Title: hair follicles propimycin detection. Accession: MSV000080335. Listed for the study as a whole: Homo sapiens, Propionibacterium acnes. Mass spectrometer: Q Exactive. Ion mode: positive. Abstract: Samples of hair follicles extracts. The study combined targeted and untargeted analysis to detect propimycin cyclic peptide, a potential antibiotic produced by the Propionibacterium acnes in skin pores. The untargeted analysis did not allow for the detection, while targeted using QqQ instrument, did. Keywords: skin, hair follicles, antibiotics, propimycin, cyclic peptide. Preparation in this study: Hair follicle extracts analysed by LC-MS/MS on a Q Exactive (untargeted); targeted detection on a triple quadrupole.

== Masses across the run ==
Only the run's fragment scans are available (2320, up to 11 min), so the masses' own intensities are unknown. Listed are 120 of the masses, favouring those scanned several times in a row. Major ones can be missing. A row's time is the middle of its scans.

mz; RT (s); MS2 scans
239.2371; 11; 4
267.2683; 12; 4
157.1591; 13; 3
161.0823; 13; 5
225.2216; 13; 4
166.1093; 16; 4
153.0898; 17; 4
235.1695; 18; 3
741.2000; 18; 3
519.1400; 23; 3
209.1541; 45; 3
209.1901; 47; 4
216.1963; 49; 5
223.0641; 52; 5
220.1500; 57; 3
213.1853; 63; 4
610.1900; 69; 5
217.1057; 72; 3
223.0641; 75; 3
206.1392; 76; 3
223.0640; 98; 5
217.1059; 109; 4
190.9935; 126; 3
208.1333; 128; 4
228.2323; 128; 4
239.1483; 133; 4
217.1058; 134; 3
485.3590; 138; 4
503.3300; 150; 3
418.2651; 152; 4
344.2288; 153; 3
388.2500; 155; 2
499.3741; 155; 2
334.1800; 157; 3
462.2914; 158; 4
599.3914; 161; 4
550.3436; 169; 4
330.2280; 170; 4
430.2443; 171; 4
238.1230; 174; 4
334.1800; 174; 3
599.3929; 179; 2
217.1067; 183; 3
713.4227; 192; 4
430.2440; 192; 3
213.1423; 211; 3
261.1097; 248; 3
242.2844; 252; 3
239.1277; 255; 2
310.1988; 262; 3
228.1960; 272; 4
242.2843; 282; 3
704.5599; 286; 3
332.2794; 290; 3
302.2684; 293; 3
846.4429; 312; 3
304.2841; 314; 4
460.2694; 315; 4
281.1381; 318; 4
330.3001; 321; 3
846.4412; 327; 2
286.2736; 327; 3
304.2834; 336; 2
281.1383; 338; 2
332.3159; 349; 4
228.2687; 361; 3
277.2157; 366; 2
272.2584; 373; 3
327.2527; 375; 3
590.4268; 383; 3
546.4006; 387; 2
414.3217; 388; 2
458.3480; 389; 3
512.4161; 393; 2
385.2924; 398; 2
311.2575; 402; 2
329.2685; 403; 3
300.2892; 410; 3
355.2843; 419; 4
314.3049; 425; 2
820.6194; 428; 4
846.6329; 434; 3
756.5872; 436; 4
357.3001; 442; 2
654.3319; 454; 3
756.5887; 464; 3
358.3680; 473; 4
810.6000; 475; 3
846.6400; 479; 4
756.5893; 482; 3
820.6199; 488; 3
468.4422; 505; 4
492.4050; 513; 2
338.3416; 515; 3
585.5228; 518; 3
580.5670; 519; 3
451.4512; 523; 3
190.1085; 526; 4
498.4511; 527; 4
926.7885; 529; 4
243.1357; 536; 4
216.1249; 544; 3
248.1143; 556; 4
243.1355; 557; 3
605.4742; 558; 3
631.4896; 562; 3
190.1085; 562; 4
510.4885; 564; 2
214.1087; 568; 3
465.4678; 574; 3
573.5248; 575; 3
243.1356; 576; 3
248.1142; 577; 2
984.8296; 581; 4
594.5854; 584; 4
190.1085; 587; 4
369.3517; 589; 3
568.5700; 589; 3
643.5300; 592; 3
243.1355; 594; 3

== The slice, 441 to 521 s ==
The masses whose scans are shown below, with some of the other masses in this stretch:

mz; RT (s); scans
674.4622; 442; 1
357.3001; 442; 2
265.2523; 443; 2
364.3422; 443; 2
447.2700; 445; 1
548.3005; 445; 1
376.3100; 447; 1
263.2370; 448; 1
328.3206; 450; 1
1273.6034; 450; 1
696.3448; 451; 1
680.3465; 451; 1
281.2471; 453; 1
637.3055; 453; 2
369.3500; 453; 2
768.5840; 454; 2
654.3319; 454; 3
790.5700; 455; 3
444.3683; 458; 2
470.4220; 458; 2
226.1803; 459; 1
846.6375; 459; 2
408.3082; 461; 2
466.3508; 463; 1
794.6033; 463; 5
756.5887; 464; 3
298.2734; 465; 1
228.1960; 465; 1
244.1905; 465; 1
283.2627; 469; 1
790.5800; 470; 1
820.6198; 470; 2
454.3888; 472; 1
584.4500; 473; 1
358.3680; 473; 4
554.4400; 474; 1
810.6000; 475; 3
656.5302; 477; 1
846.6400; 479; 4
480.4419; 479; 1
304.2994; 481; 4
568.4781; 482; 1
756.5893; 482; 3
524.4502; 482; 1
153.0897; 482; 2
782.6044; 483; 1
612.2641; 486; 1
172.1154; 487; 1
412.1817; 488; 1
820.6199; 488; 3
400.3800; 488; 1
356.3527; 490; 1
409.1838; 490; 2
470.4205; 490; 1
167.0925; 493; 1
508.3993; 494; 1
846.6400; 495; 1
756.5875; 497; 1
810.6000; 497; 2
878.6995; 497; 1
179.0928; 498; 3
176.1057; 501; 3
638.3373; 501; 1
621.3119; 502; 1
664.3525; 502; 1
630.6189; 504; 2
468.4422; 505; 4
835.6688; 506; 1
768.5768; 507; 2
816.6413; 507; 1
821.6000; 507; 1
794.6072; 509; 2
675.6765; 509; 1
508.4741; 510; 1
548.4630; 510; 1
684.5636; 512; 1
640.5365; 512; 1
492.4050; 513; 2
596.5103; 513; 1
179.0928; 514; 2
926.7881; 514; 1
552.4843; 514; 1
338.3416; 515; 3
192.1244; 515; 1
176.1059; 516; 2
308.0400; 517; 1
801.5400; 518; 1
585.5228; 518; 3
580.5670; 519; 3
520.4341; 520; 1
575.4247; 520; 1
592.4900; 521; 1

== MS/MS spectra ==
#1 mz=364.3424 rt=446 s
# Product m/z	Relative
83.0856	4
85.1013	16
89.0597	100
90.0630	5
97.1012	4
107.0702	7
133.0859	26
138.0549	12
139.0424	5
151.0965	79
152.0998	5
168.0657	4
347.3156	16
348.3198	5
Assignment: C20H46NO4+; most likely C20H42O4 as [M+NH4]+. No structure assigned. Estimated probability 0.97. Class: Organooxygen compounds.
Structure candidates for C20H42O4 [M+NH4]+, most likely first:
- 59% 2-[2-(2-tetradecoxyethoxy)ethoxy]ethanol, CCCCCCCCCCCCCCOCCOCCOCCO
- 41% not listed
Assigned peaks:
- 85.1013 C6H13+
- 107.0702 C4H11O3+
- 151.0965 C6H15O4+
- 347.3156 C20H43O4+

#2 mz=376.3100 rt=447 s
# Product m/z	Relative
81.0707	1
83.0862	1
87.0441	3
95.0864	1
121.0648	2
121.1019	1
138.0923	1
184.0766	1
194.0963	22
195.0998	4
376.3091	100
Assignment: By mass alone: 87.0441 C4H7O2+, 81.0707 C6H9+.

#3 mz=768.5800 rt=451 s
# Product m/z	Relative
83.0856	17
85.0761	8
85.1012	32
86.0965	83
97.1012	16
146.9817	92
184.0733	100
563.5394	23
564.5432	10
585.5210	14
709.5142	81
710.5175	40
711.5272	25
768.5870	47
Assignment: By mass alone: 97.1012 C7H13+, 86.0965 C5H12N+, 85.1012 C6H13+, 85.0761 C4H9N2+, 83.0856 C6H11+.

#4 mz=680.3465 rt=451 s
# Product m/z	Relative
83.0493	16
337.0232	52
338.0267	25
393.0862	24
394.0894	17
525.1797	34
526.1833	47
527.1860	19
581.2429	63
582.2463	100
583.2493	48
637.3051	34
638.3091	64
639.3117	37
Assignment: Formula C37H42FN9O3 ([M+H]+), rings plus double bonds: 21. No structure assigned.
Assigned peaks:
- 83.0493 C5H7O+
- 394.0894 C25H13FNO3+
- 525.1797 C27H22FN8O3+
- 581.2429 C31H30FN8O3+
- 582.2463 C31H31FN8O3+•
- 637.3051 C35H38FN8O3+
- 638.3091 C35H39FN8O3+•
- 639.3117 C34H38FN9O3+•

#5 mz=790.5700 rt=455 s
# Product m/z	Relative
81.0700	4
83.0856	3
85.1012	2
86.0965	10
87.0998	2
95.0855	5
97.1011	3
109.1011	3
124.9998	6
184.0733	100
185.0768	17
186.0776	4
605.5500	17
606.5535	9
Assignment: Likely the lipid PC O-38:7 (C46H80NO7P, [M+H]+). Estimated probability 0.87.
Assigned peaks:
- 86.0965 C5H12N+
- 95.0855 C7H11+
- 124.9998 C2H6O4P+
- 184.0733 C5H15NO4P+
- 605.5500 C39H73O4+

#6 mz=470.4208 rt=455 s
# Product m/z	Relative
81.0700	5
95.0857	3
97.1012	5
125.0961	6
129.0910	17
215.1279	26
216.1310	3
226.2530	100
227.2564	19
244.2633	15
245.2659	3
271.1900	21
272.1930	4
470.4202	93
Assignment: Composition C28H56NO4+; not identified further. Estimated probability 0.96. Class: Fatty Acyls.
Assigned peaks:
- 81.0700 C6H9+
- 97.1012 C7H13+
- 125.0961 C8H13O+
- 129.0910 C7H13O2+
- 215.1279 C11H19O4+
- 226.2530 C15H32N+
- 244.2633 C15H34NO+
- 271.1900 C15H27O4+
- 470.4202 C28H56NO4+ (precursor)

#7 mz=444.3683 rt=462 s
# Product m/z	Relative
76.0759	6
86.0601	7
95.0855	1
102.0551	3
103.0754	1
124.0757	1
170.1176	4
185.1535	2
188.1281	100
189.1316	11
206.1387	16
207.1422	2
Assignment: C25H50NO5+; most likely C25H49NO5 as [M+H]+. No structure assigned. Estimated probability 0.98. Class: Fatty Acyls.
Structure candidates for C25H49NO5 [M+H]+, most likely first:
- 21% CCCCCCCCCCCCCCCC(=O)OCCCNC(=O)C(O)C(C)(C)CO (in silico)
- 6% CCCCCCCCCCCCCCCC(=O)OCC(C)(C)C(O)C(=O)NCCCO
- 73% not listed
Assigned peaks:
- 76.0759 C3H10NO+
- 86.0601 C4H8NO+
- 170.1176 C9H16NO2+
- 188.1281 C9H18NO3+
- 206.1387 C9H20NO4+

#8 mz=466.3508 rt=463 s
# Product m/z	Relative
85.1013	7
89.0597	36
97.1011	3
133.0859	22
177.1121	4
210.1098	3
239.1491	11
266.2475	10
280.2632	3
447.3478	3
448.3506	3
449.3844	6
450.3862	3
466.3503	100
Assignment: Appears at about the same time as scan 7, and the two masses fit one molecule, C25H49NO5, as [M+H]+ there and [M+Na]+ here. So this ion is probably C25H49NNaO5+.
Structure candidates for C25H49NO5 [M+Na]+, most likely first:
- 28% CCCCCCCCCCCCCCCC(=O)OCC(C)(C)C(O)C(=O)NCCCO
- 3% (2-acetamido-3,3-diethoxypropyl) hexadecanoate, CCCCCCCCCCCCCCCC(=O)OCC(NC(C)=O)C(OCC)OCC
- 69% not listed
Assigned peaks:
- 85.1013 C6H13+
- 97.1011 C7H13+
- 210.1098 C9H17NNaO3+
- 266.2475 C17H32NO+
- 280.2632 C18H34NO+
- 466.3503 C25H49NNaO5+ (precursor)

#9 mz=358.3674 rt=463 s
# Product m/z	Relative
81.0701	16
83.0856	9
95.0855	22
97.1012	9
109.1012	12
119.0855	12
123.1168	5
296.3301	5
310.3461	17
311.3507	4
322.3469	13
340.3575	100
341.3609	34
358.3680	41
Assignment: C22H48NO2+; most likely C22H47NO2 as [M+H]+. No structure assigned. Estimated probability 0.98.
Assigned peaks:
- 81.0701 C6H9+
- 83.0856 C6H11+
- 95.0855 C7H11+
- 97.1012 C7H13+
- 109.1012 C8H13+
- 123.1168 C9H15+
- 296.3301 C20H42N+
- 310.3461 C21H44N+
- 322.3469 C22H44N+
- 340.3575 C22H46NO+
- 358.3680 C22H48NO2+ (precursor)

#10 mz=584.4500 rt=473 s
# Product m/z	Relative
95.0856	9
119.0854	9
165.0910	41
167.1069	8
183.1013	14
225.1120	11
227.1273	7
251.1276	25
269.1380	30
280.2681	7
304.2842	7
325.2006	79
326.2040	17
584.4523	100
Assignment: By mass alone: 119.0854 C9H11+, 95.0856 C7H11+.

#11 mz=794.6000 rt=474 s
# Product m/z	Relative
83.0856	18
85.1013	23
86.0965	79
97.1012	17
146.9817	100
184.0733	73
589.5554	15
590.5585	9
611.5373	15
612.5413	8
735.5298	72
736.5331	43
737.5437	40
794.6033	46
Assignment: C44H86NNaO7P+; most likely C44H86NO7P as [M+Na]+. No structure assigned. Estimated probability 0.90. Class: Glycerophospholipids.
Assigned peaks:
- 83.0856 C6H11+
- 85.1013 C6H13+
- 86.0965 C5H12N+
- 97.1012 C7H13+
- 146.9817 C2H5NaO4P+
- 735.5298 C41H77NaO7P+
- 737.5437 C41H79NaO7P+
- 794.6033 C44H86NNaO7P+ (precursor)

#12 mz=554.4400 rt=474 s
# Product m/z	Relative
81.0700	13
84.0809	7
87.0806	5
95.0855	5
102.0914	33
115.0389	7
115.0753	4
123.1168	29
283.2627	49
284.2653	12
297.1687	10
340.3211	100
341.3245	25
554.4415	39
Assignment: Composition C32H60NO6+; not identified further. Estimated probability 0.96. Class: Fatty Acyls.
Assigned peaks:
- 81.0700 C6H9+
- 84.0809 C5H10N+
- 87.0806 C5H11O+
- 95.0855 C7H11+
- 102.0914 C5H12NO+
- 115.0389 C5H7O3+
- 115.0753 C6H11O2+
- 123.1168 C9H15+
- 283.2627 C18H35O2+
- 297.1687 C16H25O5+
- 340.3211 C21H42NO2+
- 554.4415 C32H60NO6+ (precursor)

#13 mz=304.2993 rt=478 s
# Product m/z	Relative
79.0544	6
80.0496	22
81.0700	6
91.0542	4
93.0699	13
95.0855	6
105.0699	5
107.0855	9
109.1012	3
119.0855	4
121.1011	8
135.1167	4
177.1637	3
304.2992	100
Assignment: Composition C21H38N+; not identified further. Estimated probability 0.97.
Assigned peaks:
- 79.0544 C6H7+
- 80.0496 C5H6N+
- 81.0700 C6H9+
- 91.0542 C7H7+
- 93.0699 C7H9+
- 95.0855 C7H11+
- 105.0699 C8H9+
- 107.0855 C8H11+
- 109.1012 C8H13+
- 119.0855 C9H11+
- 121.1011 C9H13+
- 135.1167 C10H15+
- 177.1637 C13H21+
- 304.2992 C21H38N+ (precursor)

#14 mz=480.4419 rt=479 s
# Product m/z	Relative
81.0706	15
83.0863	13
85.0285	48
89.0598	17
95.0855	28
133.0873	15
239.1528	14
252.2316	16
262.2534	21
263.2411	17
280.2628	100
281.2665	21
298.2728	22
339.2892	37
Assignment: Composition C30H58NO3+; not identified further. Estimated probability 0.97.
Assigned peaks:
- 81.0706 C6H9+
- 83.0863 C6H11+
- 85.0285 C4H5O2+
- 95.0855 C7H11+
- 252.2316 C16H30NO+
- 262.2534 C18H32N+
- 280.2628 C18H34NO+
- 298.2728 C18H36NO2+
- 339.2892 C21H39O3+

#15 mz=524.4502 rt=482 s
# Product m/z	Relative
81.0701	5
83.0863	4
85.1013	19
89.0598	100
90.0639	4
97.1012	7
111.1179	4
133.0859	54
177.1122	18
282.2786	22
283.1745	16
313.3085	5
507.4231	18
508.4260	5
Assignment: Composition C28H62NO7+; not identified further. Estimated probability 1.00. Class: Organooxygen compounds.
Assigned peaks:
- 81.0701 C6H9+
- 83.0863 C6H11+
- 85.1013 C6H13+
- 97.1012 C7H13+
- 111.1179 C8H15+
- 282.2786 C18H36NO+
- 283.1745 C12H27O7+
- 507.4231 C28H59O7+

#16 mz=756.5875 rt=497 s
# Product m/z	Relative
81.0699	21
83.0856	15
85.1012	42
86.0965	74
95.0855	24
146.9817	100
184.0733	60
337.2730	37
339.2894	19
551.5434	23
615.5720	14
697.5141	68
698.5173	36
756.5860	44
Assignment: Composition C43H83NO7P+; not identified further. Estimated probability 0.92. Class: Glycerophospholipids. A better scan would help confirm this.
Assigned peaks:
- 81.0699 C6H9+
- 83.0856 C6H11+
- 85.1012 C6H13+
- 86.0965 C5H12N+
- 95.0855 C7H11+
- 184.0733 C5H15NO4P+
- 337.2730 C21H37O3+
- 339.2894 C21H39O3+
- 615.5720 C41H75O3+
- 697.5141 C40H74O7P+
- 756.5860 C43H83NO7P+ (precursor)

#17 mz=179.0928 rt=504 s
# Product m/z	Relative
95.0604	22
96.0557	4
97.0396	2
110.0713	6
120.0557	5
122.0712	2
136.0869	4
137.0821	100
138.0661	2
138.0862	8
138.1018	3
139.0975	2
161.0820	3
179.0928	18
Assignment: C8H11N4O+; most likely C8H10N4O as [M+H]+. No structure assigned. Estimated probability 0.83.
Assigned peaks:
- 95.0604 C5H7N2+
- 110.0713 C5H8N3+
- 120.0557 C6H6N3+
- 137.0821 C6H9N4+
- 179.0928 C8H11N4O+ (precursor)

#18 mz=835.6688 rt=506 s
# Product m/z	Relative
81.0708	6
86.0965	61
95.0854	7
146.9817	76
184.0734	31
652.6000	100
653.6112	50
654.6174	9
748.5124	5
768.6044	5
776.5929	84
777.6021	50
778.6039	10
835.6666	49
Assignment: Likely the lipid SM 42:2;O2 (C47H93N2O6P, [M+Na]+). Estimated probability 0.87.
Assigned peaks:
- 81.0708 C6H9+
- 86.0965 C5H12N+
- 95.0854 C7H11+
- 146.9817 C2H5NaO4P+
- 776.5929 C44H84NNaO6P+
- 835.6666 C47H93N2NaO6P+ (precursor)

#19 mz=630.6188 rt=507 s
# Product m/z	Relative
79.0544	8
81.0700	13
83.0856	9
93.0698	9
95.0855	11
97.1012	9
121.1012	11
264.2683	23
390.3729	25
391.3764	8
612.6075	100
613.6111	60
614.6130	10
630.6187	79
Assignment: Ion formula probably C42H80NO2+. A better scan would help confirm this. Estimated probability 0.72.
Assigned peaks:
- 79.0544 C6H7+
- 81.0700 C6H9+
- 83.0856 C6H11+
- 93.0698 C7H9+
- 95.0855 C7H11+
- 97.1012 C7H13+
- 121.1012 C9H13+
- 264.2683 C18H34N+
- 390.3729 C26H48NO+
- 612.6075 C42H78NO+
- 630.6187 C42H80NO2+ (precursor)

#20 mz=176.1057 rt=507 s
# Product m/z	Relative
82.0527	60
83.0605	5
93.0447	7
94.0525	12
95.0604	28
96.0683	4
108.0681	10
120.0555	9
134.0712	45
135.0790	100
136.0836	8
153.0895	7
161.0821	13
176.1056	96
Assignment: Unknown.

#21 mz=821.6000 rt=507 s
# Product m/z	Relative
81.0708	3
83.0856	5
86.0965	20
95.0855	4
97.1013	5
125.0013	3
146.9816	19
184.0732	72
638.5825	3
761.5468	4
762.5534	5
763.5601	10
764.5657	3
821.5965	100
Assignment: By mass alone: 97.1013 C7H13+, 95.0855 C7H11+, 86.0965 C5H12N+, 83.0856 C6H11+.

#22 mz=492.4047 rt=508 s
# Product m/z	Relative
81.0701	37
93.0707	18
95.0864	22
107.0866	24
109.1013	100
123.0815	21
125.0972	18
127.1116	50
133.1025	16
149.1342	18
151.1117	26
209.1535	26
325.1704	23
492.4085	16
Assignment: C30H54NO4+; most likely C30H50O4 as [M+NH4]+. No structure assigned. Estimated probability 0.83.
Assigned peaks:
- 81.0701 C6H9+
- 93.0707 C7H9+
- 95.0864 C7H11+
- 107.0866 C8H11+
- 109.1013 C8H13+
- 123.0815 C8H11O+
- 127.1116 C8H15O+
- 151.1117 C10H15O+
- 209.1535 C13H21O2+
- 492.4085 C30H54NO4+ (precursor)

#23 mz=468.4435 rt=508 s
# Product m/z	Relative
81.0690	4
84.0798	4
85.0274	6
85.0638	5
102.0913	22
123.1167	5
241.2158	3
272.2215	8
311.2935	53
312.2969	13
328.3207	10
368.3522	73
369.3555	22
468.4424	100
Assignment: Tentatively CCCCCCCCCCCCCCCCCC(=O)OCCN1C(C)(C)CC(O)CC1(C)C or a related isomer (C29H57NO3, [M+H]+). Estimated probability 0.61. Class: Fatty Acyls.
Assigned peaks:
- 81.0690 C6H9+
- 84.0798 C5H10N+
- 85.0638 C5H9O+
- 102.0913 C5H12NO+
- 123.1167 C9H15+
- 241.2158 C15H29O2+
- 272.2215 C15H30NO3+
- 311.2935 C20H39O2+
- 328.3207 C20H42NO2+
- 368.3522 C23H46NO2+
- 468.4424 C29H58NO3+ (precursor)

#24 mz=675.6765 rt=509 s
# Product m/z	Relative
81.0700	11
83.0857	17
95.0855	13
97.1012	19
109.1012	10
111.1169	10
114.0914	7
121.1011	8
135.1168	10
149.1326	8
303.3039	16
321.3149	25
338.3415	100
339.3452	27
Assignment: Composition C44H87N2O2+; not identified further. Estimated probability 0.99. Class: Fatty Acyls.
Assigned peaks:
- 81.0700 C6H9+
- 83.0857 C6H11+
- 95.0855 C7H11+
- 97.1012 C7H13+
- 109.1012 C8H13+
- 111.1169 C8H15+
- 114.0914 C6H12NO+
- 121.1011 C9H13+
- 135.1168 C10H15+
- 149.1326 C11H17+
- 303.3039 C22H39+
- 321.3149 C22H41O+
- 338.3415 C22H44NO+

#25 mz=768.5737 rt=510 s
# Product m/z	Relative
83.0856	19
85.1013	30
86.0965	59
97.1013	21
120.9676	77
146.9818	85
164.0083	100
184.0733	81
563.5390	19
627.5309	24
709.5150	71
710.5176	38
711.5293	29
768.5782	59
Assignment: By mass alone: 97.1013 C7H13+, 86.0965 C5H12N+, 85.1013 C6H13+, 83.0856 C6H11+.

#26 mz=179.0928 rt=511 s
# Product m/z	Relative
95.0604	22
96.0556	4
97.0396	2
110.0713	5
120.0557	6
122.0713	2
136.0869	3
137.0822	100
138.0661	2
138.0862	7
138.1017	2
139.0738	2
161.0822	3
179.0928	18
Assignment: C8H11N4O+; most likely C8H10N4O as [M+H]+. No structure assigned. Estimated probability 0.82.
Assigned peaks:
- 95.0604 C5H7N2+
- 110.0713 C5H8N3+
- 120.0557 C6H6N3+
- 137.0822 C6H9N4+
- 179.0928 C8H11N4O+ (precursor)

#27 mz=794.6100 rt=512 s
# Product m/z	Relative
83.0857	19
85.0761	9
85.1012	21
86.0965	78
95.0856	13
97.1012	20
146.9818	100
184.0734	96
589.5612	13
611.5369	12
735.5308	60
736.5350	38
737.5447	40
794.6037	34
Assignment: By mass alone: 97.1012 C7H13+, 95.0856 C7H11+, 86.0965 C5H12N+, 85.1012 C6H13+, 85.0761 C4H9N2+, 83.0857 C6H11+.

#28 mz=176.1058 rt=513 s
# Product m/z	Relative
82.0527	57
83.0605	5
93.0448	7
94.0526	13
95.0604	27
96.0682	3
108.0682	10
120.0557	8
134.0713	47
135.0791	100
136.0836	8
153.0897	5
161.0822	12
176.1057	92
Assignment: No confident match or formula.

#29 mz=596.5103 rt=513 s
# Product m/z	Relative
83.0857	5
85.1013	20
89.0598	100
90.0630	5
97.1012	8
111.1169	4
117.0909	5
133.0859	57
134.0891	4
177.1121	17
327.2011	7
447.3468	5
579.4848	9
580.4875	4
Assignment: C32H70NO8+; most likely C32H66O8 as [M+NH4]+. No structure assigned. Estimated probability 0.96. Class: Organooxygen compounds.
Structure candidates for C32H66O8 [M+NH4]+, most likely first:
- 51% CCCCCCCCCCCCCCCCCCOCCOCCOCCOCCOCCOCCOCCO
- 49% not listed
Assigned peaks:
- 83.0857 C6H11+
- 85.1013 C6H13+
- 97.1012 C7H13+
- 111.1169 C8H15+
- 117.0909 C6H13O2+
- 327.2011 C14H31O8+
- 579.4848 C32H67O8+

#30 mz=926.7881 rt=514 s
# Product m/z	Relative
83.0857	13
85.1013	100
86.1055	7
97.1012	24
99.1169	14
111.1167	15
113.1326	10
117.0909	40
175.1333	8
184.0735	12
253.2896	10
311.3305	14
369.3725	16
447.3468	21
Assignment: Ion formula probably C51H108NO12+. Estimated probability 0.62.
Structure candidates for C51H104O12 [M+NH4]+, most likely first:
- 16% CCCCCCCCCCCCCCCCCCOCC(C)OCC(C)OCC(C)OCC(C)OCC(C)OCC(C)OCC(C)OCC(C)OCC(C)OCC(C)OCC(C)O (in silico)
- 84% not listed
Assigned peaks:
- 83.0857 C6H11+
- 85.1013 C6H13+
- 97.1012 C7H13+
- 99.1169 C7H15+
- 111.1167 C8H15+
- 113.1326 C8H17+
- 117.0909 C6H13O2+
- 175.1333 C9H19O3+
- 253.2896 C18H37+
- 311.3305 C21H43O+
- 369.3725 C24H49O2+
- 447.3468 C28H47O4+

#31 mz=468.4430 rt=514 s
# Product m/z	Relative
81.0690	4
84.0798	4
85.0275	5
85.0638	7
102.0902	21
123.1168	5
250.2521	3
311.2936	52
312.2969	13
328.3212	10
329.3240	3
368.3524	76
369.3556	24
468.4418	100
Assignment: Tentatively CCCCCCCCCCCCCCCCCC(=O)OCCN1C(C)(C)CC(O)CC1(C)C or a related isomer (C29H57NO3, [M+H]+). Estimated probability 0.61. Class: Fatty Acyls.
Assigned peaks:
- 81.0690 C6H9+
- 84.0798 C5H10N+
- 85.0275 C4H5O2+
- 85.0638 C5H9O+
- 123.1168 C9H15+
- 250.2521 C17H32N+
- 311.2936 C20H39O2+
- 328.3212 C20H42NO2+
- 368.3524 C23H46NO2+
- 468.4418 C29H58NO3+ (precursor)

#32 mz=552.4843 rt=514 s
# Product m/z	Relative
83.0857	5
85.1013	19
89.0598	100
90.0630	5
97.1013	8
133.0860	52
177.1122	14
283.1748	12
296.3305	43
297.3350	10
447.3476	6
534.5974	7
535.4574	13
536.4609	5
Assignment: Composition C30H66NO7+; not identified further. Estimated probability 0.99. Class: Organooxygen compounds.
Assigned peaks:
- 83.0857 C6H11+
- 85.1013 C6H13+
- 97.1013 C7H13+
- 283.1748 C12H27O7+
- 296.3305 C20H42N+
- 535.4574 C30H63O7+

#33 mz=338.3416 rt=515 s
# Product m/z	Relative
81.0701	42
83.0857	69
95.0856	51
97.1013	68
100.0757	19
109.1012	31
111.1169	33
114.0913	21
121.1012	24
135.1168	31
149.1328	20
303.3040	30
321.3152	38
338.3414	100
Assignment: C22H44NO+; most likely C22H43NO as [M+H]+. No structure assigned. Estimated probability 0.97. Class: Fatty Acyls.
Assigned peaks:
- 81.0701 C6H9+
- 83.0857 C6H11+
- 95.0856 C7H11+
- 97.1013 C7H13+
- 100.0757 C5H10NO+
- 109.1012 C8H13+
- 111.1169 C8H15+
- 114.0913 C6H12NO+
- 121.1012 C9H13+
- 135.1168 C10H15+
- 149.1328 C11H17+
- 303.3040 C22H39+
- 321.3152 C22H41O+
- 338.3414 C22H44NO+ (precursor)

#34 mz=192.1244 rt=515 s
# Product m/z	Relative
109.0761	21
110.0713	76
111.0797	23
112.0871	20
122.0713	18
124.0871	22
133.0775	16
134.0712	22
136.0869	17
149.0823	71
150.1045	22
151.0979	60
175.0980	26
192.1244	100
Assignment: Composition C9H14N5+; not identified further. Estimated probability 0.98.
Assigned peaks:
- 109.0761 C6H9N2+
- 110.0713 C5H8N3+
- 112.0871 C5H10N3+
- 122.0713 C6H8N3+
- 124.0871 C6H10N3+
- 134.0712 C7H8N3+
- 136.0869 C7H10N3+
- 149.0823 C7H9N4+
- 151.0979 C7H11N4+
- 175.0980 C9H11N4+
- 192.1244 C9H14N5+ (precursor)

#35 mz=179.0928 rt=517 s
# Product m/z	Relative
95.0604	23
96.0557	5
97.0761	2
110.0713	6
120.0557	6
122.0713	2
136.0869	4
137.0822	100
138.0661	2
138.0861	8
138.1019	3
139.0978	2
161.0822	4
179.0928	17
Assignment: C8H11N4O+; most likely C8H10N4O as [M+H]+. No structure assigned. Estimated probability 0.83.
Assigned peaks:
- 95.0604 C5H7N2+
- 96.0557 C4H6N3+
- 110.0713 C5H8N3+
- 120.0557 C6H6N3+
- 136.0869 C7H10N3+
- 137.0822 C6H9N4+
- 179.0928 C8H11N4O+ (precursor)

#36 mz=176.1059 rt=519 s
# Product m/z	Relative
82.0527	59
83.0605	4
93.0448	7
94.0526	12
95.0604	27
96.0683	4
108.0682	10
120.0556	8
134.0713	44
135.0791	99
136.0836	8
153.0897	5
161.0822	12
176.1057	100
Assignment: Not annotated.

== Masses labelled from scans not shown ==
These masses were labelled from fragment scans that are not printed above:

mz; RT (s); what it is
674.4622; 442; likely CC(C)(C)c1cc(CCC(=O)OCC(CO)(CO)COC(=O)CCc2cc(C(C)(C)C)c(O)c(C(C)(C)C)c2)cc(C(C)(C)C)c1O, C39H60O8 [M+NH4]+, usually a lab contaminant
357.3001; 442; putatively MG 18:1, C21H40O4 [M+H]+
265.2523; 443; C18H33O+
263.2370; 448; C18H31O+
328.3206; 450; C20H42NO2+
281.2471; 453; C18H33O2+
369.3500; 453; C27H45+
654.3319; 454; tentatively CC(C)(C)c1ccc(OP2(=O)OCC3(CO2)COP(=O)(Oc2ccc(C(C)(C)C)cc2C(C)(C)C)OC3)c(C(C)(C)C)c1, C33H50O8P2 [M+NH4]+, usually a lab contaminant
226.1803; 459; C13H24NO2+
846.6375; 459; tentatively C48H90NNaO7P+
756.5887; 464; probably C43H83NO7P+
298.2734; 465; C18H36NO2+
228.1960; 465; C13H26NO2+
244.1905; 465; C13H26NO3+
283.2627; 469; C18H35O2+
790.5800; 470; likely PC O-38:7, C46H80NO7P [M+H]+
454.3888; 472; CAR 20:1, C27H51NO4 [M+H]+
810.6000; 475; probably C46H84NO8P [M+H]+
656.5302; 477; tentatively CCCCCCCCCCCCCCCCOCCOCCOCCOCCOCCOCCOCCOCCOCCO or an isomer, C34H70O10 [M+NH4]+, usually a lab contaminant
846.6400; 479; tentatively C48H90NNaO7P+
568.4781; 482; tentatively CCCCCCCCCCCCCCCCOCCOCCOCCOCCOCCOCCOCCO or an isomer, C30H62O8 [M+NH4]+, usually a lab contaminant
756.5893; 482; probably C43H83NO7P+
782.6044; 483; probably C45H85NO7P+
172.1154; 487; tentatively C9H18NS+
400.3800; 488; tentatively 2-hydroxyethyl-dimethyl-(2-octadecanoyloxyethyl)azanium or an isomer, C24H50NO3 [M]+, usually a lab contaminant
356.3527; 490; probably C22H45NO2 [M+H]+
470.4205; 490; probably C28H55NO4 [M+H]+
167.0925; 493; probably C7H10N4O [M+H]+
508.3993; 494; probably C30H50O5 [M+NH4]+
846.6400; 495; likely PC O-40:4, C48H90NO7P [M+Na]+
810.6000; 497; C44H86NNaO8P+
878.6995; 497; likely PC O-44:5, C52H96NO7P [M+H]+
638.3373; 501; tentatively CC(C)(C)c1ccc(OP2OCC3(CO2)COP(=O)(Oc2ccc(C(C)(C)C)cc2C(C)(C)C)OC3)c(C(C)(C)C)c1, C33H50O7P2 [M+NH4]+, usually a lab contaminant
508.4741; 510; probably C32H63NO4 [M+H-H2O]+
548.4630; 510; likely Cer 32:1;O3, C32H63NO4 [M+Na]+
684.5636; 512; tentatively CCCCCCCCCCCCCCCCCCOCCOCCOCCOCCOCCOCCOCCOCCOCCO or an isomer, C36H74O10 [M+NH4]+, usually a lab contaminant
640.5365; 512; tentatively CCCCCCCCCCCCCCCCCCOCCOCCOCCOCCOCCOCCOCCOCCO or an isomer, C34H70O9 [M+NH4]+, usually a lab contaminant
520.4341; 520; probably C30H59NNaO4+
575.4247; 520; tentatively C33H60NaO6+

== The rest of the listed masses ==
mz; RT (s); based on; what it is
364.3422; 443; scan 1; probably C20H42O4 [M+NH4]+
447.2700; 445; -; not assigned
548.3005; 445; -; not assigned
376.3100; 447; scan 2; not assigned
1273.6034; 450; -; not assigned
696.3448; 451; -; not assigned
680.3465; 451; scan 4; probably C37H42FN9O3 [M+H]+
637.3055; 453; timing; probably [M+H]+ of the molecule that gives 654.3319 (C33H50O8P2), usually a lab contaminant
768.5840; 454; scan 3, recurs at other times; not assigned (perhaps background, or a peak's tail)
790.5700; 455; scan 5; likely PC O-38:7, C46H80NO7P [M+H]+
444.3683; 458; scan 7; probably C25H49NO5 [M+H]+
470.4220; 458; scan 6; C28H56NO4+
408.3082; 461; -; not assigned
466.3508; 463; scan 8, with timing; probably [M+Na]+ of the molecule that gives 444.3683 (C25H49NO5)
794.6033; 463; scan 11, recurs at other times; probably C44H86NO7P [M+Na]+ (perhaps background, or a peak's tail)
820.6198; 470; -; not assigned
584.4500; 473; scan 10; not assigned
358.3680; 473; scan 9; probably C22H47NO2 [M+H]+
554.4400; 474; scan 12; C32H60NO6+
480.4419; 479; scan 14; C30H58NO3+
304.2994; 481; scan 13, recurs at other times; C21H38N+ (perhaps background, or a peak's tail)
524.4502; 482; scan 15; C28H62NO7+
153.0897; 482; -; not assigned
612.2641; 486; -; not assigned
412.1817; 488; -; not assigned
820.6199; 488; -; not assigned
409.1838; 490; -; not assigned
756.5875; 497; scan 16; probably C43H83NO7P+
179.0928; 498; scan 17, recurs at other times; probably C8H10N4O [M+H]+ (perhaps background, or a peak's tail)
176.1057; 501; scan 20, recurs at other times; not assigned (perhaps background, or a peak's tail)
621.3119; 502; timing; probably [M+H]+ of the molecule that gives 638.3373 (C33H50O7P2), usually a lab contaminant
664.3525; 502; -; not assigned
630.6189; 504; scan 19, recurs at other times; tentatively C42H80NO2+ (perhaps background, or a peak's tail)
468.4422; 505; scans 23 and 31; tentatively CCCCCCCCCCCCCCCCCC(=O)OCCN1C(C)(C)CC(O)CC1(C)C or an isomer, C29H57NO3 [M+H]+, usually a lab contaminant
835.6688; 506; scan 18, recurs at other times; likely SM 42:2;O2, C47H93N2O6P [M+Na]+ (perhaps background, or a peak's tail)
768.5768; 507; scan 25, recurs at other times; not assigned (perhaps background, or a peak's tail)
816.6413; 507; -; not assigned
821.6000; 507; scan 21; not assigned
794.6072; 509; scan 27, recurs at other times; not assigned (perhaps background, or a peak's tail)
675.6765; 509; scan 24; C44H87N2O2+
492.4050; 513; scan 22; probably C30H50O4 [M+NH4]+
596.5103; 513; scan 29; probably C32H66O8 [M+NH4]+, in a PEG-type series, so probably a contaminant
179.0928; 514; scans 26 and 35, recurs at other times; probably C8H10N4O [M+H]+ (perhaps background, or a peak's tail)
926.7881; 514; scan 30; tentatively C51H108NO12+
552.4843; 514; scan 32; C30H66NO7+, in a PEG-type series, so probably a contaminant
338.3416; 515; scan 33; probably C22H43NO [M+H]+
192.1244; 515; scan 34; C9H14N5+
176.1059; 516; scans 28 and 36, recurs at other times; not assigned (perhaps background, or a peak's tail)
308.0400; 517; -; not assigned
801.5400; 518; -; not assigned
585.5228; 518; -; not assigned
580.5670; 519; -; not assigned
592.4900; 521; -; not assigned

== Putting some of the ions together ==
- At 454 s, 2 masses probably come from one molecule, tentatively CC(C)(C)c1ccc(OP2(=O)OCC3(CO2)COP(=O)(Oc2ccc(C(C)(C)C)cc2C(C)(C)C)OC3)c(C(C)(C)C)c1 (C33H50O8P2), usually a lab contaminant: 654.3319 [M+NH4]+ and 637.3055 [M+H]+.
- At 458 s, 2 masses probably come from one molecule, C25H49NO5: 444.3683 [M+H]+ and 466.3508 [M+Na]+.
- At 501 s, 2 masses probably come from one molecule, tentatively CC(C)(C)c1ccc(OP2OCC3(CO2)COP(=O)(Oc2ccc(C(C)(C)C)cc2C(C)(C)C)OC3)c(C(C)(C)C)c1 (C33H50O7P2), usually a lab contaminant: 638.3373 [M+NH4]+ and 621.3119 [M+H]+.